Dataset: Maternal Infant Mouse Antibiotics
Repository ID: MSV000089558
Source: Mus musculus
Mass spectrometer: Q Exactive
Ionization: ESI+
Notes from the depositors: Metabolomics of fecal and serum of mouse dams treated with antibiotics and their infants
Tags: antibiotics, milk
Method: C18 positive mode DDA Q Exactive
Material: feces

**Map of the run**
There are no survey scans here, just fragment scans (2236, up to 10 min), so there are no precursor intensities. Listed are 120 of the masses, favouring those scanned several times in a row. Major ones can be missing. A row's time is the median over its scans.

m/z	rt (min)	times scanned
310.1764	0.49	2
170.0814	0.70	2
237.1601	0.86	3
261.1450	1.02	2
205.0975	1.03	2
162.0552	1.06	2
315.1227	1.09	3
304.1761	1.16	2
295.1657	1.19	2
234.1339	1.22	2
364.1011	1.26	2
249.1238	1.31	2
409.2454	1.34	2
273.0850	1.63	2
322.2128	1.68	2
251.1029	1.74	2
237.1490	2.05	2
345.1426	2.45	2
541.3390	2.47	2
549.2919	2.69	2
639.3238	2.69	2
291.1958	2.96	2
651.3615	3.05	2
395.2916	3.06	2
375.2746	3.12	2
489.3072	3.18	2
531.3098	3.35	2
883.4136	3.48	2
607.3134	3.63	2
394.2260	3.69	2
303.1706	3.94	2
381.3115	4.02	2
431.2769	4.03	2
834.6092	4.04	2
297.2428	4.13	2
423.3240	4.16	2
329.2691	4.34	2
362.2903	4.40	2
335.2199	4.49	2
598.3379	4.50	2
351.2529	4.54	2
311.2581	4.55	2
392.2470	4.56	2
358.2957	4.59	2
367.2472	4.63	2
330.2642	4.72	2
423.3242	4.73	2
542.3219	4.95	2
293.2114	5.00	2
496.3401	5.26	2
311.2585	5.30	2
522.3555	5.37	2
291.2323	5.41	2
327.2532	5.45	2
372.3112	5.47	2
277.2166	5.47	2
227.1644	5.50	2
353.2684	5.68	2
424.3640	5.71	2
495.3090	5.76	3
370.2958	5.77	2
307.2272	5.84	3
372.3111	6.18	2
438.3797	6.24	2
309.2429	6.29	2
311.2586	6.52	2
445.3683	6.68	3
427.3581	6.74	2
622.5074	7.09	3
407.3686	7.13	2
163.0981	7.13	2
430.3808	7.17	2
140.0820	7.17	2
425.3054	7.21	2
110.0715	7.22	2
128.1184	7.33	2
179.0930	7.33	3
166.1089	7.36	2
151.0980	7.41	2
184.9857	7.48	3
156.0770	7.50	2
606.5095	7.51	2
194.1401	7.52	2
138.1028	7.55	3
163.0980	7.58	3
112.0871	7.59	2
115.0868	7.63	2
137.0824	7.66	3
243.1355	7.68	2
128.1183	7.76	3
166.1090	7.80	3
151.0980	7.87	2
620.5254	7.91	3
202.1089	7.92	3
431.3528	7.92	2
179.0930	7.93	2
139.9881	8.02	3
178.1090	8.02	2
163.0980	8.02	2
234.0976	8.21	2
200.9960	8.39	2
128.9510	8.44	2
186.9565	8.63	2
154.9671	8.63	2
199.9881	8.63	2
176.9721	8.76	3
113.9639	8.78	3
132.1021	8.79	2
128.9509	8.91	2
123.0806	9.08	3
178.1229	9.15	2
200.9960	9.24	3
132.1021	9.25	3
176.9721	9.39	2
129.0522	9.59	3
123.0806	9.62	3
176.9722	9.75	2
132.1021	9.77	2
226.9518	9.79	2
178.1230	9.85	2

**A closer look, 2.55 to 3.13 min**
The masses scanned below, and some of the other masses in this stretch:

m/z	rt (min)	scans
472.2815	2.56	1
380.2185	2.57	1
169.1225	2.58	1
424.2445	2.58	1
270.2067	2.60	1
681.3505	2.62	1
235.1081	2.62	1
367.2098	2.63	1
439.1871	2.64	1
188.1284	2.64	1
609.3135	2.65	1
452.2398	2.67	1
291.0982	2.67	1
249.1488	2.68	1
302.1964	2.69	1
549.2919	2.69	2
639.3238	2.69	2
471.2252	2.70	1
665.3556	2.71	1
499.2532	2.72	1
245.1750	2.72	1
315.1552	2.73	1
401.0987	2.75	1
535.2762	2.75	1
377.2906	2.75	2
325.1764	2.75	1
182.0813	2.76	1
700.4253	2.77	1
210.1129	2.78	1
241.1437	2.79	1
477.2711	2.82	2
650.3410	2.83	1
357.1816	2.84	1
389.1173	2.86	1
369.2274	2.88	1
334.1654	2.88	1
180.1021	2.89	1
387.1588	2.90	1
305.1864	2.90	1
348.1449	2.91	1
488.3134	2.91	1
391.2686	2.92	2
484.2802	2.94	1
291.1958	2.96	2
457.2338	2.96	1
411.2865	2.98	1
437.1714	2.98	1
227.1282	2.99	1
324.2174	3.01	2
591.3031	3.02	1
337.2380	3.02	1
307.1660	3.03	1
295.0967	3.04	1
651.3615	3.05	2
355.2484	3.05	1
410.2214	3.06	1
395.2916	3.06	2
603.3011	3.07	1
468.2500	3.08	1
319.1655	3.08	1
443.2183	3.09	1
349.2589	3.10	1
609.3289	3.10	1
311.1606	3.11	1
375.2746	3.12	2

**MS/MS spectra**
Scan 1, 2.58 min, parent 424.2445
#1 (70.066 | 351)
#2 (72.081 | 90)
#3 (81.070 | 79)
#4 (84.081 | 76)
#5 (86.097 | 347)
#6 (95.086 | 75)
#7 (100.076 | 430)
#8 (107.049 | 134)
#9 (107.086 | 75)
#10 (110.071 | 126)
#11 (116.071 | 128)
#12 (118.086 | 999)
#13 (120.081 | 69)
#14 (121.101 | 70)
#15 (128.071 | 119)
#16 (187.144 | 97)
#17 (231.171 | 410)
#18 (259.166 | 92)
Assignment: Ion C21H34N3O6+, likely [M+H]+ of C21H33N3O6; structure open. Estimated probability 0.92. Class: Carboxylic acids and derivatives.
Annotated peaks: 70.066 C4H8N+; 72.081 C4H10N+; 81.070 C6H9+; 84.081 C5H10N+; 86.097 C5H12N+; 95.086 C7H11+; 100.076 C5H10NO+; 107.049 C7H7O+; 107.086 C8H11+; 110.071 C5H8N3+; 116.071 C5H10NO2+; 118.086 C5H12NO2+; 120.081 C8H10N+; 128.071 C6H10NO2+; 187.144 C9H19N2O2+; 231.171 C11H23N2O3+; 259.166 C12H23N2O4+

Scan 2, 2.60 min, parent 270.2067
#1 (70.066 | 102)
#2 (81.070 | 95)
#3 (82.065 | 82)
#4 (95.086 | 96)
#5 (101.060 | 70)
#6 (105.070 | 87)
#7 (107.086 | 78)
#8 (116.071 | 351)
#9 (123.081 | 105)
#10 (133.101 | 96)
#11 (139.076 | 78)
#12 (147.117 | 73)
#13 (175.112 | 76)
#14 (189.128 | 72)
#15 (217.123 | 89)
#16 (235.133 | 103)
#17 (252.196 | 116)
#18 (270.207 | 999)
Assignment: Composition C15H28NO3+; not identified further. Estimated probability 0.92.
Annotated peaks: 70.066 C4H8N+; 81.070 C6H9+; 82.065 C5H8N+; 95.086 C7H11+; 101.060 C5H9O2+; 105.070 C8H9+; 107.086 C8H11+; 116.071 C5H10NO2+; 123.081 C8H11O+; 139.076 C8H11O2+; 147.117 C11H15+; 175.112 C12H15O+; 189.128 C13H17O+; 252.196 C15H26NO2+ loss of H2O; 270.207 C15H28NO3+ precursor

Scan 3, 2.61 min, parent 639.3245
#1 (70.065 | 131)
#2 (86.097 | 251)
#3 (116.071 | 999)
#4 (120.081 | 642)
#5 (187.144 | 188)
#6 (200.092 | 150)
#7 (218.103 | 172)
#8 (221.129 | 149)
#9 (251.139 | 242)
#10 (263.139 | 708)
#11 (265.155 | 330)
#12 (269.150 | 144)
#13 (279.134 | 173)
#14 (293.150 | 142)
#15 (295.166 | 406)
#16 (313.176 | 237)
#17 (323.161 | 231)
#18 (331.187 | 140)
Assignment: Ion C30H47N4O11+, likely [M+H]+ of C30H46N4O11; structure open. Estimated probability 0.96. Class: Carboxylic acids and derivatives.
Annotated peaks: 70.065 C4H8N+; 86.097 C5H12N+; 116.071 C5H10NO2+; 120.081 C8H10N+; 187.144 C9H19N2O2+; 200.092 C9H14NO4+; 218.103 C9H16NO5+; 221.129 C12H17N2O2+; 251.139 C13H19N2O3+; 263.139 C14H19N2O3+; 265.155 C14H21N2O3+; 269.150 C13H21N2O4+; 279.134 C14H19N2O4+; 293.150 C15H21N2O4+; 295.166 C15H23N2O4+; 313.176 C15H25N2O5+; 323.161 C16H23N2O5+; 331.187 C15H27N2O6+
Candidates for C30H46N4O11 [M+H]+, with the chance of each: CC(C)CC(NC(=O)C(NCC(=O)C(O)C(O)C(O)CO)C(C)O)C(=O)NC(Cc1ccccc1)C(=O)N1CCCC1C(=O)O (in silico) 0.18; something else 0.82

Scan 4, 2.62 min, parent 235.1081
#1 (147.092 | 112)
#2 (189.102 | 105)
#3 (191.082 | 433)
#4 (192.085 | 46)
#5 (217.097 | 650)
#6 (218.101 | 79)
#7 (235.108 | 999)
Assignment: Composition C12H15N2O3+; not identified further. Estimated probability 1.00.
Annotated peaks: 147.092 C9H11N2+ loss of C3H4O3; 189.102 C11H13N2O+ loss of CH2O2; 191.082 C10H11N2O2+ loss of C2H4O; 217.097 C12H13N2O2+ loss of H2O; 235.108 C12H15N2O3+ precursor

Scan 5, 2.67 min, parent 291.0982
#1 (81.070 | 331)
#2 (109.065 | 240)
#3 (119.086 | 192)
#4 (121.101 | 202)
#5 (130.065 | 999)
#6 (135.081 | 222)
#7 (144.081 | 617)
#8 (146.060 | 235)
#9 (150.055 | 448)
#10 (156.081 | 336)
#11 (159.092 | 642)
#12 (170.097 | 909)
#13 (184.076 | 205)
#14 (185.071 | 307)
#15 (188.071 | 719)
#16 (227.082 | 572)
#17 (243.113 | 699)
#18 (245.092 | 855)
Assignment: Ion C14H15N2O5+, likely [M+H]+ of C14H14N2O5; structure open. Estimated probability 0.92.
Annotated peaks: 81.070 C6H9+; 109.065 C7H9O+; 119.086 C9H11+; 130.065 C9H8N+; 135.081 C9H11O+; 144.081 C10H10N+; 146.060 C9H8NO+; 150.055 C8H8NO2+; 156.081 C11H10N+; 159.092 C10H11N2+; 170.097 C12H12N+; 184.076 C12H10NO+; 185.071 C11H9N2O+; 188.071 C11H10NO2+; 227.082 C13H11N2O2+ loss of CH2O2 + H2O; 245.092 C13H13N2O3+ loss of CH2O2
Candidates for C14H14N2O5 [M+H]+, with the chance of each: Malonyltryptophan, O=C(O)CC(=O)NC(Cc1c[nH]c2ccccc12)C(=O)O 0.11; O=C(CO)C(=O)NC(Cc1c[nH]c2ccccc12)C(=O)O (in silico) 0.03; something else 0.86

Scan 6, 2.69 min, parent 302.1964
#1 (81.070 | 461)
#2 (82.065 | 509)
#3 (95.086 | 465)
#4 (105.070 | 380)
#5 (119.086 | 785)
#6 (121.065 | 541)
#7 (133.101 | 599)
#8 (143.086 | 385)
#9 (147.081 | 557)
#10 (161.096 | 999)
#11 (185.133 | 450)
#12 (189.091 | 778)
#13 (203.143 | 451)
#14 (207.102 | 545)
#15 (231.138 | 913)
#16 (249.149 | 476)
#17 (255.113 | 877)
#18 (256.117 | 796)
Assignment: Composition C15H28NO5+; not identified further. Estimated probability 0.99.
Annotated peaks: 81.070 C6H9+; 95.086 C7H11+; 105.070 C8H9+; 119.086 C9H11+; 121.065 C8H9O+; 143.086 C11H11+; 147.081 C10H11O+; 161.096 C11H13O+; 185.133 C14H17+; 189.091 C12H13O2+; 203.143 C14H19O+; 207.102 C12H15O3+; 231.138 C15H19O2+; 249.149 C15H21O3+ loss of 2 H2O + NH3

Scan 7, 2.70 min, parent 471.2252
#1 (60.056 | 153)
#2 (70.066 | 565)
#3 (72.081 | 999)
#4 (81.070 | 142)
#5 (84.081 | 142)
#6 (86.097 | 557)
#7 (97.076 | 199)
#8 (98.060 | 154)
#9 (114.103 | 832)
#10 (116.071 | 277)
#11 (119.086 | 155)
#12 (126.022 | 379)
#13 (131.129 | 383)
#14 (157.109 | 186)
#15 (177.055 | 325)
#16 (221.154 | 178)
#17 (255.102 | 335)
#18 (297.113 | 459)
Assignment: Tentative composition C24H31N4O6+. Estimated probability 0.59.
Annotated peaks: 70.066 C4H8N+; 72.081 C4H10N+; 81.070 C6H9+; 84.081 C5H10N+; 86.097 C5H12N+; 97.076 C5H9N2+; 98.060 C5H8NO+; 114.103 C5H12N3+; 116.071 C5H10NO2+; 119.086 C9H11+; 131.129 C5H15N4+; 157.109 C6H13N4O+; 177.055 C10H9O3+; 221.154 C14H21O2+; 255.102 C16H15O3+; 297.113 C18H17O4+

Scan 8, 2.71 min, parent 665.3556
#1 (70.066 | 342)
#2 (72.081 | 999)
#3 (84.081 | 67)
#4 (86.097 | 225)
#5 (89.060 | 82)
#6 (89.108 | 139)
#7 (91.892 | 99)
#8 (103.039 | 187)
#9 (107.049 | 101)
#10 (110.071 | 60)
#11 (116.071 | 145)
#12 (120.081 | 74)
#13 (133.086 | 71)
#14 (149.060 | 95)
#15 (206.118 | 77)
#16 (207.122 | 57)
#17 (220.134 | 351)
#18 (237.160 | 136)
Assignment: Low-mass fragments fit 120.081 C8H10N+, 116.071 C5H10NO2+, 110.071 C5H8N3+, 107.049 C7H7O+, 103.039 C4H7O3+, 89.108 C4H13N2+, 89.060 C4H9O2+, 86.097 C5H12N+, 84.081 C5H10N+, 72.081 C4H10N+, 70.066 C4H8N+. Possible markers: 86.097 (leucine or isoleucine immonium), 70.066 (proline immonium).

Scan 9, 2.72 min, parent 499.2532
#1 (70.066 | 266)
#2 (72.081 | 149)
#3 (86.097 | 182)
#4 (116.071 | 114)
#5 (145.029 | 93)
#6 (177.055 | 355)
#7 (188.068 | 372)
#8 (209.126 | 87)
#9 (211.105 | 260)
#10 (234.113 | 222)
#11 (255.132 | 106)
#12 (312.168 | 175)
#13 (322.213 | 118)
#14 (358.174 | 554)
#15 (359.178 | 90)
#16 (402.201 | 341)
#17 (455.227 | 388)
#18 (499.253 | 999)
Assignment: Ion C24H36N4NaO6+, likely [M+Na]+ of C24H36N4O6; structure open. Estimated probability 0.98.
Annotated peaks: 70.066 C4H8N+; 72.081 C4H10N+; 86.097 C5H12N+; 116.071 C5H10NO2+; 145.029 C9H5O2+; 177.055 C10H9O3+; 188.068 C9H11NNaO2+; 209.126 C9H18N2NaO2+; 211.105 C8H16N2NaO3+; 234.113 C13H16NO3+; 255.132 C10H20N2NaO4+; 312.168 C16H23N3NaO2+; 322.213 C17H28N3O3+; 358.174 C17H25N3NaO4+; 402.201 C19H29N3NaO5+ loss of C5H7NO; 455.227 C22H32N4NaO5+ loss of C2H4O; 499.253 C24H36N4NaO6+ precursor
Candidates for C24H36N4O6 [M+Na]+, with the chance of each: CCC(C)C(NC(=O)C(N)C(C)O)C(=O)NC(Cc1ccccc1)C(=O)N1CCCC1C(=O)O (in silico) 0.09; CC(C)CC(NC(=O)C(N)C(C)O)C(=O)NC(Cc1ccccc1)C(=O)N1CCCC1C(=O)O (in silico) 0.05; something else 0.86

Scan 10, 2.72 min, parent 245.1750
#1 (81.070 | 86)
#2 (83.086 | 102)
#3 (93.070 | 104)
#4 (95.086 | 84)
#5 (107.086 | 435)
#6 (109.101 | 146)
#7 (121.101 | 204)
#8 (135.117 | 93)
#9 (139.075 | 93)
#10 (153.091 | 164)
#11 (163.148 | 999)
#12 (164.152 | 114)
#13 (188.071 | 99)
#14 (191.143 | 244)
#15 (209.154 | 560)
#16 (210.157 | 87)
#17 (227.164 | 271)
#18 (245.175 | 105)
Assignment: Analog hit: 3-hydroxylauric acid | CCCCCCCCCC(O)CC(=O)O | [M+H]+ | delta +27.9949 | +CO. 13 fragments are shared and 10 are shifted. Ion C13H25O4+, neutral C13H24O4. The link is tentative.
Annotated peaks: 81.070 C6H9+; 83.086 C6H11+; 93.070 C7H9+; 95.086 C7H11+; 107.086 C8H11+; 109.101 C8H13+; 163.148 C12H19+; 191.143 C13H19O+ loss of 3 H2O; 209.154 C13H21O2+ loss of 2 H2O; 227.164 C13H23O3+ loss of H2O; 245.175 C13H25O4+ precursor

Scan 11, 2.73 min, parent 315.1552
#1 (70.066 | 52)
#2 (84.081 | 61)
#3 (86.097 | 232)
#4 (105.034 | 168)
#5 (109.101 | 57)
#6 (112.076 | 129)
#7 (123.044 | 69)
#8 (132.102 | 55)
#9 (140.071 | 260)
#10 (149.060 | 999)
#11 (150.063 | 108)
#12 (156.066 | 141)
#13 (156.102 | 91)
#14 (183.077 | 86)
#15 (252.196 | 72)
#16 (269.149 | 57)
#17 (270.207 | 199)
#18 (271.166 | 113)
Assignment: Tentative composition C14H23N2O6+. Estimated probability 0.70.
Annotated peaks: 70.066 C4H8N+; 84.081 C5H10N+; 86.097 C5H12N+; 105.034 C7H5O+; 109.101 C8H13+; 112.076 C6H10NO+; 123.044 C7H7O2+; 132.102 C6H14NO2+; 140.071 C7H10NO2+; 149.060 C9H9O2+; 156.066 C7H10NO3+; 156.102 C8H14NO2+; 183.077 C8H11N2O3+; 269.149 C13H21N2O4+ loss of CH2O2; 271.166 C13H23N2O4+ loss of CO2

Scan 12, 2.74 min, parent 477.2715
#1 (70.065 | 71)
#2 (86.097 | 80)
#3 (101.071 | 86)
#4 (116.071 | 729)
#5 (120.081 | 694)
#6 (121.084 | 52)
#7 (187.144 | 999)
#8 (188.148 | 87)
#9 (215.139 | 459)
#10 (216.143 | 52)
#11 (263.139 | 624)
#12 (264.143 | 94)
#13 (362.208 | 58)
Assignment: Ion C24H37N4O6+, likely [M+H]+ of C24H36N4O6; structure open. Estimated probability 0.99. Class: Polypeptides.
Annotated peaks: 70.065 C4H8N+; 86.097 C5H12N+; 101.071 C4H9N2O+; 116.071 C5H10NO2+; 120.081 C8H10N+; 187.144 C9H19N2O2+; 215.139 C10H19N2O3+; 263.139 C14H19N2O3+; 362.208 C19H28N3O4+
Candidates for C24H36N4O6 [M+H]+, with the chance of each: CCC(C)C(NC(=O)C(N)C(C)O)C(=O)NC(Cc1ccccc1)C(=O)N1CCCC1C(=O)O (in silico) 0.19; CC(C)CC(NC(=O)C(N)C(C)O)C(=O)NC(Cc1ccccc1)C(=O)N1CCCC1C(=O)O (in silico) 0.03; something else 0.78

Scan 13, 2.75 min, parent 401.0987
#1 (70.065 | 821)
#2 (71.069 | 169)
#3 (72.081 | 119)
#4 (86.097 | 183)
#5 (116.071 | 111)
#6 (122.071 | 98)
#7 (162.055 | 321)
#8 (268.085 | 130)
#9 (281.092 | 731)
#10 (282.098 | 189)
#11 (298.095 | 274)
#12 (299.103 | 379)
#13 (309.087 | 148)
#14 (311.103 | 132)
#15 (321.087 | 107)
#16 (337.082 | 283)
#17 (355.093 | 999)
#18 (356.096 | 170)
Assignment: Formula only (level 4): C19H16N2O8, [M+H]+.
Annotated peaks: 70.065 C4H8N+; 116.071 C5H10NO2+; 162.055 C9H8NO2+; 268.085 C15H12N2O3+•; 281.092 C16H13N2O3+; 298.095 C16H14N2O4+•; 299.103 C16H15N2O4+; 309.087 C17H13N2O4+ loss of C2H4O4; 311.103 C17H15N2O4+ loss of C2H2O4; 321.087 C18H13N2O4+ loss of CH4O4; 337.082 C18H13N2O5+ loss of CH2O2 + H2O; 355.093 C18H15N2O6+ loss of CH2O2

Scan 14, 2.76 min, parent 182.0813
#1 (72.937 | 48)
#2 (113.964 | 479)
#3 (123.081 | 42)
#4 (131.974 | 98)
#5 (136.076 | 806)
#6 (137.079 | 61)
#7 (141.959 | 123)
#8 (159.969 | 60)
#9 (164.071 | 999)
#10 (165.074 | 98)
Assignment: Composition C9H12NO3+; not identified further. May be an in-source fragment. Estimated probability 0.99.
Annotated peaks: 123.081 C8H11O+ loss of CHNO2; 136.076 C8H10NO+ loss of CH2O2; 164.071 C9H10NO2+ loss of H2O

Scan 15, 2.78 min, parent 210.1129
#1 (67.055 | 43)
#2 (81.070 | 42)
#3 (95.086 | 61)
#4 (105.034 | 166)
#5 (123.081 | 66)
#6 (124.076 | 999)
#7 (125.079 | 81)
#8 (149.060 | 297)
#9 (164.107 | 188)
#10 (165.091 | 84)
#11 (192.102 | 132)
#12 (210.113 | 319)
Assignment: Ion C11H16NO3+, likely [M+H]+ of C11H15NO3; structure open. Estimated probability 0.81.
Annotated peaks: 67.055 C5H7+; 81.070 C6H9+; 95.086 C7H11+; 105.034 C7H5O+; 123.081 C8H11O+ loss of C3H5NO2; 124.076 C7H10NO+ loss of C4H6O2; 149.060 C9H9O2+ loss of C2H7NO; 164.107 C10H14NO+ loss of CH2O2; 165.091 C10H13O2+ loss of CH3NO; 192.102 C11H14NO2+ loss of H2O; 210.113 C11H16NO3+ precursor

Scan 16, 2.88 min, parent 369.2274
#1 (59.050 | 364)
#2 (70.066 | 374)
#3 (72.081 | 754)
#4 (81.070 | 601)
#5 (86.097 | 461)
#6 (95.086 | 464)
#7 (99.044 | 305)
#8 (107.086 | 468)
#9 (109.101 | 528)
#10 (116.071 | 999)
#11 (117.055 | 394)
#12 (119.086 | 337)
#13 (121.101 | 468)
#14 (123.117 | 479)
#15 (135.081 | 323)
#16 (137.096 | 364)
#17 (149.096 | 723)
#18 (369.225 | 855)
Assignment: Low-mass fragments fit 149.096 C10H13O+, 137.096 C9H13O+, 135.081 C9H11O+, 123.117 C9H15+, 119.086 C9H11+, 117.055 C5H9O3+, 116.071 C5H10NO2+, 109.101 C8H13+, 107.086 C8H11+, 99.044 C5H7O2+, 95.086 C7H11+, 86.097 C5H12N+, 81.070 C6H9+, 72.081 C4H10N+, 70.066 C4H8N+, 59.050 C3H7O+. Possible markers: 86.097 (leucine or isoleucine immonium), 70.066 (proline immonium).

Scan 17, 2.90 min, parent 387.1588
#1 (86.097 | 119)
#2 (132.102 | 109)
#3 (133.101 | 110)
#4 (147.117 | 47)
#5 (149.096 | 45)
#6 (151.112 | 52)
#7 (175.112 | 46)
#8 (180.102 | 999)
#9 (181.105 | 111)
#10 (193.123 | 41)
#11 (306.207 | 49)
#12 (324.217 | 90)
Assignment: Low-mass fragments fit 151.112 C10H15O+, 132.102 C6H14NO2+, 86.097 C5H12N+. Candidate ion formulas, none certain: C20H24ClN4O2+, score 0.30; C17H27N2O6S+, score 0.28.

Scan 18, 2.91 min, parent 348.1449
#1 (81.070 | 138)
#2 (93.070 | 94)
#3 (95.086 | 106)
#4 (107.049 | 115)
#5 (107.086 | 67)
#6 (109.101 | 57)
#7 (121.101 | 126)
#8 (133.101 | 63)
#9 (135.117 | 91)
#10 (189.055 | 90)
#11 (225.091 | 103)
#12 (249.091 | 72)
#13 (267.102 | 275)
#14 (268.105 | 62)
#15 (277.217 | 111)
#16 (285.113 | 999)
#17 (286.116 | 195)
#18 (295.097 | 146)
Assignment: Tentative composition C18H22NO6+. Estimated probability 0.57.
Annotated peaks: 81.070 C6H9+; 93.070 C7H9+; 95.086 C7H11+; 107.049 C7H7O+; 107.086 C8H11+; 109.101 C8H13+; 189.055 C11H9O3+; 225.091 C15H13O2+; 249.091 C17H13O2+; 267.102 C17H15O3+; 285.113 C17H17O4+ loss of CH5NO2; 295.097 C18H15O4+ loss of 2 H2O + NH3

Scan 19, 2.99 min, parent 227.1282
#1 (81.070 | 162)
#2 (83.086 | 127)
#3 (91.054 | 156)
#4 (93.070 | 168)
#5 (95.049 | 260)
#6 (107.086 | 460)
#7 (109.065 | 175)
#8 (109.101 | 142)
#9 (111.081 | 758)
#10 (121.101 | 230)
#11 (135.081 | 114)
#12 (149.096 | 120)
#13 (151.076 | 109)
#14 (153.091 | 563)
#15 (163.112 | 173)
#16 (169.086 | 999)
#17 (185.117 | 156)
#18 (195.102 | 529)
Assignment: Ion C12H19O4+, likely [M+H]+ of C12H18O4; structure open. Estimated probability 0.93.
Annotated peaks: 81.070 C6H9+; 83.086 C6H11+; 91.054 C7H7+; 93.070 C7H9+; 95.049 C6H7O+; 107.086 C8H11+; 109.065 C7H9O+; 109.101 C8H13+; 111.081 C7H11O+; 135.081 C9H11O+ loss of C3H8O3; 149.096 C10H13O+ loss of C2H6O3; 151.076 C9H11O2+ loss of C3H8O2; 153.091 C9H13O2+ loss of C3H6O2; 163.112 C11H15O+ loss of CH2O2 + H2O; 169.086 C9H13O3+ loss of C3H6O; 185.117 C10H17O3+ loss of C2H2O; 195.102 C11H15O3+ loss of CH4O

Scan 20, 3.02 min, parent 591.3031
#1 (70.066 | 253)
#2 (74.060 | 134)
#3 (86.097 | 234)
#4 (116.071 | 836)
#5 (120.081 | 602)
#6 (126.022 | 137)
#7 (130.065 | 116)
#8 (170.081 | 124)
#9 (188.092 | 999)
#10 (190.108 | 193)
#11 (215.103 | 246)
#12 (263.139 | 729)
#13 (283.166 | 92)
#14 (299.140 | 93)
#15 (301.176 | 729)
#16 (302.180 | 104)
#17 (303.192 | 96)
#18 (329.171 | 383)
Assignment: Ion C29H43N4O9+, likely [M+H]+ of C29H42N4O9; structure open. Estimated probability 0.91.
Annotated peaks: 70.066 C4H8N+; 74.060 C3H8NO+; 86.097 C5H12N+; 116.071 C5H10NO2+; 120.081 C8H10N+; 130.065 C9H8N+; 170.081 C8H12NO3+; 188.092 C8H14NO4+; 190.108 C8H16NO4+; 215.103 C9H15N2O4+; 263.139 C14H19N2O3+; 283.166 C14H23N2O4+; 299.140 C17H19N2O3+; 301.176 C14H25N2O5+; 303.192 C14H27N2O5+; 329.171 C15H25N2O6+

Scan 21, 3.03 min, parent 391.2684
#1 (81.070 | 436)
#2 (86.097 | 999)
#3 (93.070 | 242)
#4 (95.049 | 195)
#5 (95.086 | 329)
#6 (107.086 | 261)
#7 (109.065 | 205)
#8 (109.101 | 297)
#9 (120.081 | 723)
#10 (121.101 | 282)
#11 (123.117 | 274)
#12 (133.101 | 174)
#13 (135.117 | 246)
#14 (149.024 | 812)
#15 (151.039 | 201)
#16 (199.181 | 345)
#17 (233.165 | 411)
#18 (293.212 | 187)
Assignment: Low-mass fragments fit 123.117 C9H15+, 120.081 C8H10N+, 109.101 C8H13+, 109.065 C7H9O+, 107.086 C8H11+, 95.086 C7H11+, 95.049 C6H7O+, 93.070 C7H9+, 86.097 C5H12N+, 81.070 C6H9+. Possible markers: 120.081 (phenylalanine immonium), 86.097 (leucine or isoleucine immonium).

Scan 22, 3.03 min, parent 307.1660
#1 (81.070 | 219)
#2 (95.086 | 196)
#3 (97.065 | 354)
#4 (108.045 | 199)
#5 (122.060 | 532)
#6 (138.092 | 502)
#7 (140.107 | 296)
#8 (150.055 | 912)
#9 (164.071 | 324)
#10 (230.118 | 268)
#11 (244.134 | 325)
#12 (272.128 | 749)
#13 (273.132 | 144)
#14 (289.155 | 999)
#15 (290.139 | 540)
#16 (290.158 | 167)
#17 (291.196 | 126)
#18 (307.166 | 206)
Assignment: Composition C16H23N2O4+; not identified further. Estimated probability 0.98.
Annotated peaks: 81.070 C6H9+; 95.086 C7H11+; 97.065 C6H9O+; 108.045 C6H6NO+; 122.060 C7H8NO+; 138.092 C8H12NO+; 140.107 C8H14NO+; 150.055 C8H8NO2+; 164.071 C9H10NO2+; 230.118 C14H16NO2+ loss of C2H7NO2; 244.134 C15H18NO2+ loss of CH5NO2; 272.128 C16H18NO3+ loss of H2O + NH3; 289.155 C16H21N2O3+ loss of H2O; 290.139 C16H20NO4+ loss of NH3; 307.166 C16H23N2O4+ precursor

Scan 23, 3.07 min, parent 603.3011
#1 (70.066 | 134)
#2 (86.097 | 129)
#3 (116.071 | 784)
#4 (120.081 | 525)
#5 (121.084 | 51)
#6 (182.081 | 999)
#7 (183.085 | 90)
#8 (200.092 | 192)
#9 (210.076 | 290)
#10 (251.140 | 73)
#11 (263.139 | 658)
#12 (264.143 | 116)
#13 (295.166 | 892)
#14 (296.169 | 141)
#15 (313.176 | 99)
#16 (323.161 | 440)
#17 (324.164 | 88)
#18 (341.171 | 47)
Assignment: Ion C30H43N4O9+, likely [M+H]+ of C30H42N4O9; structure open. Estimated probability 0.91. Class: Carboxylic acids and derivatives.
Annotated peaks: 70.066 C4H8N+; 86.097 C5H12N+; 116.071 C5H10NO2+; 120.081 C8H10N+; 182.081 C9H12NO3+; 200.092 C9H14NO4+; 210.076 C10H12NO4+; 251.140 C13H19N2O3+; 263.139 C14H19N2O3+; 295.166 C15H23N2O4+; 313.176 C15H25N2O5+; 323.161 C16H23N2O5+; 341.171 C16H25N2O6+

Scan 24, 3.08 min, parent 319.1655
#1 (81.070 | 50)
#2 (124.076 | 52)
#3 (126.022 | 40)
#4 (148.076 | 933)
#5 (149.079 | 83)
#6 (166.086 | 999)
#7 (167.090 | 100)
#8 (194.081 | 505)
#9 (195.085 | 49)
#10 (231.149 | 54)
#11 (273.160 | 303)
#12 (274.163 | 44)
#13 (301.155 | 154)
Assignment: Ion C17H23N2O4+, likely [M+H]+ of C17H22N2O4; structure open. Estimated probability 0.92.
Annotated peaks: 81.070 C6H9+; 124.076 C7H10NO+; 148.076 C9H10NO+; 166.086 C9H12NO2+; 194.081 C10H12NO3+; 231.149 C14H19N2O+ loss of C3H4O3; 273.160 C16H21N2O2+ loss of CH2O2; 301.155 C17H21N2O3+ loss of H2O

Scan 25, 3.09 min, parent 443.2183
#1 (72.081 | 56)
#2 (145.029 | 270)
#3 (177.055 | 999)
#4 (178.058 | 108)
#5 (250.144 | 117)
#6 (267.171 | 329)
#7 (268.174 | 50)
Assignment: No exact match. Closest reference: Diferuloyl putrescine, COc1cc(C=CC(=O)NCCCCNC(=O)C=Cc2ccc(O)c(OC)c2)ccc1O ([M+H]+ 441.2020), shifted by +2.0157 (+H2). (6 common, 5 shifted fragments) Formula C24H30N2O6, [M+H]+. Probably two more hydrogens (a reduced form); the site is not known. Treat the relationship as a lead only.
Annotated peaks: 145.029 C9H5O2+; 177.055 C10H9O3+; 250.144 C14H20NO3+; 267.171 C14H23N2O3+

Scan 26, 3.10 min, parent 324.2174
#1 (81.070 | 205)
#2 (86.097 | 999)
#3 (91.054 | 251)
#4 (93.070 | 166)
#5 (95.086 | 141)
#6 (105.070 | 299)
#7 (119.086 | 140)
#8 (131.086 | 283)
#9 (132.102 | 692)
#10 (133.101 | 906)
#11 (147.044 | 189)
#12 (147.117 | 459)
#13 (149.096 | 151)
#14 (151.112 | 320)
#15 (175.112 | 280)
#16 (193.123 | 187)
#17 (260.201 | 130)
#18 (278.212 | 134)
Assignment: Tentative: JA-L-Ile (C18H29NO4, [M+H]+), CCC=CCC1C(=O)CCC1CC(=O)NC(C(=O)O)C(C)CC, or a close isomer. Compound class: Carboxylic acids and derivatives.
Annotated peaks: 81.070 C6H9+; 86.097 C5H12N+; 91.054 C7H7+; 93.070 C7H9+; 95.086 C7H11+; 105.070 C8H9+; 119.086 C9H11+; 131.086 C10H11+; 132.102 C6H14NO2+; 147.117 C11H15+; 149.096 C10H13O+; 151.112 C10H15O+; 175.112 C12H15O+; 193.123 C12H17O2+; 260.201 C17H26NO+ loss of CH2O2 + H2O; 278.212 C17H28NO2+ loss of CH2O2

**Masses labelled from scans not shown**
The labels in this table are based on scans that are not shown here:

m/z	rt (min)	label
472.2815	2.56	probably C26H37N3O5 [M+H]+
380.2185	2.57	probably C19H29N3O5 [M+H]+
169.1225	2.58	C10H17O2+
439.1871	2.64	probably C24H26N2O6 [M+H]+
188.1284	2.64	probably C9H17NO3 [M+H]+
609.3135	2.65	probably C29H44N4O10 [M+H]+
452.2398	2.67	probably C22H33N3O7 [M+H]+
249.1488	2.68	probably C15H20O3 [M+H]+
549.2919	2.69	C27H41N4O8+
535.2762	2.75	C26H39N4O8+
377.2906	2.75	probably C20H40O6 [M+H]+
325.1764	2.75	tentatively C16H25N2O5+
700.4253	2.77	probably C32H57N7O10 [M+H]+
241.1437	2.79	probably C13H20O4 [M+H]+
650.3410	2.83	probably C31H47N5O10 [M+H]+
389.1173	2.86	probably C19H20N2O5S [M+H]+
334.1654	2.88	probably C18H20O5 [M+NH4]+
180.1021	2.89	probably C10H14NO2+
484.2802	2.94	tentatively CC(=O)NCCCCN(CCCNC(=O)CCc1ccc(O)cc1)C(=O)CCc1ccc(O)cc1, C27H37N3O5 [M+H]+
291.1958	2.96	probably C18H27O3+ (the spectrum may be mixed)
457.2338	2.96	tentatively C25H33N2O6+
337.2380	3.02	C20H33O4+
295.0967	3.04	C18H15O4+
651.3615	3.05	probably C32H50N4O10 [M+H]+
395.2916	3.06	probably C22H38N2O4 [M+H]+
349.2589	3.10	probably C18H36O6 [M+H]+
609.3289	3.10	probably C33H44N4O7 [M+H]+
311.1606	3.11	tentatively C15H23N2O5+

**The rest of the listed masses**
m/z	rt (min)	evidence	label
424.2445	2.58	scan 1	probably C21H33N3O6 [M+H]+
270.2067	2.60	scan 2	C15H28NO3+
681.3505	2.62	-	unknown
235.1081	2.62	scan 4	C12H15N2O3+
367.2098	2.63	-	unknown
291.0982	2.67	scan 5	probably C14H14N2O5 [M+H]+
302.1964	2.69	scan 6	C15H28NO5+
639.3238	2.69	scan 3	probably C30H46N4O11 [M+H]+
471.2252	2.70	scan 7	tentatively C24H31N4O6+
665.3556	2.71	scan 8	unknown
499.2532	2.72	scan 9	probably C24H36N4O6 [M+Na]+
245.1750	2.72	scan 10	probably C13H24O4 [M+H]+
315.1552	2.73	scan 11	tentatively C14H23N2O6+
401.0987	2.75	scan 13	probably C19H16N2O8 [M+H]+
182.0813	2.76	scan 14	C9H12NO3+
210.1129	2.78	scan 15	probably C11H15NO3 [M+H]+
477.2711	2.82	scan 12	probably C24H36N4O6 [M+H]+
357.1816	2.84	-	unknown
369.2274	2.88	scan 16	unknown
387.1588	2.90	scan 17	unknown
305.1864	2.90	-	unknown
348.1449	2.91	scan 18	tentatively C18H22NO6+
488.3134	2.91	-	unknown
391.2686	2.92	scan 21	unknown
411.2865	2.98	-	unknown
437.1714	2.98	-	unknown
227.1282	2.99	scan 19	probably C12H18O4 [M+H]+
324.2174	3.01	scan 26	tentatively JA-L-Ile or an isomer, C18H29NO4 [M+H]+
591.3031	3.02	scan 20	probably C29H42N4O9 [M+H]+
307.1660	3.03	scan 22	C16H23N2O4+
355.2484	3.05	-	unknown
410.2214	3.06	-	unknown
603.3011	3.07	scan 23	probably C30H42N4O9 [M+H]+
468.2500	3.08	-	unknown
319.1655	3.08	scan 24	probably C17H22N2O4 [M+H]+
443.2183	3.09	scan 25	probably C24H30N2O6 [M+H]+
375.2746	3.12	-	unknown